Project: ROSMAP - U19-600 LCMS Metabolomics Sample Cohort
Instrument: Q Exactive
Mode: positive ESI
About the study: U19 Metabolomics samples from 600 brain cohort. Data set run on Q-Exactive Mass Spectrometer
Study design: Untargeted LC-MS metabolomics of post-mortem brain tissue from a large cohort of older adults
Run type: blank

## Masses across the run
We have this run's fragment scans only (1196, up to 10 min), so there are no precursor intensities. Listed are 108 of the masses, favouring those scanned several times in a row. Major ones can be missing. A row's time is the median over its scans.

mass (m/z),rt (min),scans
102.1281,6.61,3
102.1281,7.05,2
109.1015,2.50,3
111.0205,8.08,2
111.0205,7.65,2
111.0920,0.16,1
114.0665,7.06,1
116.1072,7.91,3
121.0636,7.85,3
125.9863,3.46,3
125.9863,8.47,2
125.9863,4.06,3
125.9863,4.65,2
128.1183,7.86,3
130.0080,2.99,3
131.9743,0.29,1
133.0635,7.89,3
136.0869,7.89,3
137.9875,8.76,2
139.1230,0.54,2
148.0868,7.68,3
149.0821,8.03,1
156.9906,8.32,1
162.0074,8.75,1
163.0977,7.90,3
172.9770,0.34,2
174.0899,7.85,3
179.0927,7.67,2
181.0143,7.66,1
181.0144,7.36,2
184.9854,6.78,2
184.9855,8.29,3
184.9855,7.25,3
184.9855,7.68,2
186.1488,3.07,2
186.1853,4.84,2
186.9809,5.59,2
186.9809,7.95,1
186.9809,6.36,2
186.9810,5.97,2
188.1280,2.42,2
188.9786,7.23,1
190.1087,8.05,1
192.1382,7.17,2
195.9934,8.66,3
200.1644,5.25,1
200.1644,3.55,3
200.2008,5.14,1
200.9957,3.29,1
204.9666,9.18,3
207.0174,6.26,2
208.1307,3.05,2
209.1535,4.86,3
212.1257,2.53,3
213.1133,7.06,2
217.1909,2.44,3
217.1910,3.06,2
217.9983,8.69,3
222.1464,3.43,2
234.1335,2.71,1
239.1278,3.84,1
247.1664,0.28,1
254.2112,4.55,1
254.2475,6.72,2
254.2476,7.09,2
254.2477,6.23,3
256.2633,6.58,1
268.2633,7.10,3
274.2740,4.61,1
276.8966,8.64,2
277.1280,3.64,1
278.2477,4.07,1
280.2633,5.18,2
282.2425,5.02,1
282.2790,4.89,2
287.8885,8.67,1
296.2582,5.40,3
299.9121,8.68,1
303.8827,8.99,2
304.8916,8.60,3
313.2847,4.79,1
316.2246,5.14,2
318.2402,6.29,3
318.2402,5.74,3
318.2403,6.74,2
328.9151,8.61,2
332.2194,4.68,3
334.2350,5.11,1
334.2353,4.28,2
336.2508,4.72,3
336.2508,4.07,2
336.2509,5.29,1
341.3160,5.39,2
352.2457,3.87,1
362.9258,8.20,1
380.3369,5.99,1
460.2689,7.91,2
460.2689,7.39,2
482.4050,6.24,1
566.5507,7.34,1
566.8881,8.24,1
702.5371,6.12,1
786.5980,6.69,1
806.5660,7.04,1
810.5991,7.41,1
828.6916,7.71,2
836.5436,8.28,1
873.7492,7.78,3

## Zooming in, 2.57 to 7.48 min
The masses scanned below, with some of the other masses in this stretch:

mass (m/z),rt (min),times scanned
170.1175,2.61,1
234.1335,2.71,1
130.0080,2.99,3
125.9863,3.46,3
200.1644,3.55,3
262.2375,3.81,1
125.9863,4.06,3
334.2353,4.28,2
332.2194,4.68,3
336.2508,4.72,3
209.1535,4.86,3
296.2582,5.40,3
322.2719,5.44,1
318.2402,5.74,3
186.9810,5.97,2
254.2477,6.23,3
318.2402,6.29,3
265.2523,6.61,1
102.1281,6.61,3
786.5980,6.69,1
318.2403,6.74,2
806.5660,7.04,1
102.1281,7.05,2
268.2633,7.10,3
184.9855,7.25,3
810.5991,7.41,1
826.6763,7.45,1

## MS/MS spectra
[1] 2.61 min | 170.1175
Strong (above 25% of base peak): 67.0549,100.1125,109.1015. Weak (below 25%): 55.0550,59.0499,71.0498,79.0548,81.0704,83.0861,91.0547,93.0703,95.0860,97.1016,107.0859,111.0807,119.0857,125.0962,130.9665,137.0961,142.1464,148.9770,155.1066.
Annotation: Composition C9H16NO2+; not identified further.
Peaks:
55.0550 C4H7+
67.0549 C5H7+
81.0704 C6H9+ loss of C3H7NO2
83.0861 C6H11+ loss of C3H5NO2
93.0703 C7H9+ loss of C2H7NO2
95.0860 C7H11+ loss of C2H5NO2
97.1016 C7H13+ loss of C2H3NO2
100.1125 C6H14N+ loss of C3H2O2
107.0859 C8H11+ loss of CH5NO2
109.1015 C8H13+ loss of CH3NO2
111.0807 C7H11O+ loss of C2H5NO
125.0962 C8H13O+ loss of CH3NO

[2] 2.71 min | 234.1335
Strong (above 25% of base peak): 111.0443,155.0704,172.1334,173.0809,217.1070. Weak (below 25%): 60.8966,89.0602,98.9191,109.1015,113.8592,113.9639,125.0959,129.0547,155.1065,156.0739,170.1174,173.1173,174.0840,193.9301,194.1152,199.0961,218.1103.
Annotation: Composition C10H20NO5+; not identified further.
Peaks:
89.0602 C4H9O2+
109.1015 C8H13+
111.0443 C6H7O2+
125.0959 C8H13O+
129.0547 C6H9O3+
155.0704 C8H11O3+
155.1065 C9H15O2+ loss of CH5NO3
170.1174 C9H16NO2+ loss of CH2O2 + H2O
172.1334 C9H18NO2+ loss of CH2O3
173.0809 C8H13O4+ loss of C2H7NO
173.1173 C9H17O3+ loss of CH3NO2
199.0961 C10H15O4+ loss of H2O + NH3
217.1070 C10H17O5+ loss of NH3

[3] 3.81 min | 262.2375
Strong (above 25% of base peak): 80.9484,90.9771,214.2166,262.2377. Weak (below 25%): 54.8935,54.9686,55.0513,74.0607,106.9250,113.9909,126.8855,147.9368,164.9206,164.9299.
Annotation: Best ion formula, uncertain: C14H32NO3+. This scan alone may not settle the call.

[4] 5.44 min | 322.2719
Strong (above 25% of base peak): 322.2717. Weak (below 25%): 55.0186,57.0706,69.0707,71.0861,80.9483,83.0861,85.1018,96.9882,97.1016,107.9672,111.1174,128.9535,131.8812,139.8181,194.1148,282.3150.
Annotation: Composition C18H37NNaO2+; not identified further. This ion alone may not settle the call.
Peaks:
55.0186 C3H3O+
57.0706 C4H9+
69.0707 C5H9+
71.0861 C5H11+
83.0861 C6H11+
85.1018 C6H13+
97.1016 C7H13+
111.1174 C8H15+
194.1148 C9H17NNaO2+
322.2717 C18H37NNaO2+ (precursor)

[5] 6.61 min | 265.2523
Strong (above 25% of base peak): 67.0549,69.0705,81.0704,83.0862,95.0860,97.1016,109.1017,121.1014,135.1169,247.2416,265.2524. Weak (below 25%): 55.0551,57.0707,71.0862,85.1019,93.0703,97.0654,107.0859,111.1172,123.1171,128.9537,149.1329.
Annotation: Composition C18H33O+; not identified further. Class: Fatty Acyls.
Peaks:
55.0551 C4H7+
57.0707 C4H9+
67.0549 C5H7+
69.0705 C5H9+
71.0862 C5H11+
81.0704 C6H9+
83.0862 C6H11+
85.1019 C6H13+
93.0703 C7H9+
95.0860 C7H11+
97.0654 C6H9O+
97.1016 C7H13+
107.0859 C8H11+
109.1017 C8H13+
111.1172 C8H15+
121.1014 C9H13+
123.1171 C9H15+
135.1169 C10H15+
149.1329 C11H17+
265.2524 C18H33O+ (precursor)

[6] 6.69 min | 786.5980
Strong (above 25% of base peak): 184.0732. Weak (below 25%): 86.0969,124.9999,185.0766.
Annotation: PC 36:2, C44H84NO8P, [M+H]+; phosphatidylcholine by its class-specific fragments.
Peaks:
86.0969 C5H12N+
124.9999 C2H6O4P+
184.0732 C5H15NO4P+

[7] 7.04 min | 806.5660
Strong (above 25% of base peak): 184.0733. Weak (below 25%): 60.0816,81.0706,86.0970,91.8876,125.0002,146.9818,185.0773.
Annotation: [M+H]+ of PC 38:6, C46H80NO8P.
Peaks:
86.0970 C5H12N+
184.0733 C5H15NO4P+

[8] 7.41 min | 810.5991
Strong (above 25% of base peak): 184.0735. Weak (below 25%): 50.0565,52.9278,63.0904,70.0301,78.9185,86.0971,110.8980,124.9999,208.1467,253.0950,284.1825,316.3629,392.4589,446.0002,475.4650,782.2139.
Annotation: Lipid: PC 38:4 (C46H84NO8P, [M+H]+).
Peaks:
86.0971 C5H12N+
124.9999 C2H6O4P+
184.0735 C5H15NO4P+

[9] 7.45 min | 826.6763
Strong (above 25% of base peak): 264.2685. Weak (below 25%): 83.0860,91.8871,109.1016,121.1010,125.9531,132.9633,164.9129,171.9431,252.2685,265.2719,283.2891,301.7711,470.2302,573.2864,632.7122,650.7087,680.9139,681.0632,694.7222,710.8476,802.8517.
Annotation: [M+H]+ of HexCer 42:2;O3, C48H91NO9.
Peaks:
83.0860 C6H11+
109.1016 C8H13+
121.1010 C9H13+
252.2685 C17H34N+
264.2685 C18H34N+

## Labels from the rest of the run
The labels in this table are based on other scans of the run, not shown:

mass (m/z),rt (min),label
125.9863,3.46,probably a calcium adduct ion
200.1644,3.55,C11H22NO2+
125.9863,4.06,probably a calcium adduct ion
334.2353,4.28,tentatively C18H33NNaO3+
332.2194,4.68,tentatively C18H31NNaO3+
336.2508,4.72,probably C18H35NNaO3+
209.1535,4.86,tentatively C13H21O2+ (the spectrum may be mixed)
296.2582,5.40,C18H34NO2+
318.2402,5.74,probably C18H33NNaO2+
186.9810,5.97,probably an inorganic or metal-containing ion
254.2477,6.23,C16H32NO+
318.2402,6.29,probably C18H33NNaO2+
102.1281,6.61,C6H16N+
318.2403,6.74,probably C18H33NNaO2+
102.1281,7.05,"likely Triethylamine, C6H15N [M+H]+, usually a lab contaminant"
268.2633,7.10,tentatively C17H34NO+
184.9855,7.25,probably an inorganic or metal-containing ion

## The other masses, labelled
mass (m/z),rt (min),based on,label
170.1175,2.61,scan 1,C9H16NO2+
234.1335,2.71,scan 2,C10H20NO5+
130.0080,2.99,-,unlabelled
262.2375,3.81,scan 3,tentatively C14H32NO3+
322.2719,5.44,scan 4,probably C18H37NNaO2+
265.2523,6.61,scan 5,C18H33O+
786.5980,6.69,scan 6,"PC 36:2, C44H84NO8P [M+H]+"
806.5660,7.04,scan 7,"PC 38:6, C46H80NO8P [M+H]+"
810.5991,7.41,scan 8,"PC 38:4, C46H84NO8P [M+H]+"
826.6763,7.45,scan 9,"HexCer 42:2;O3, C48H91NO9 [M+H]+"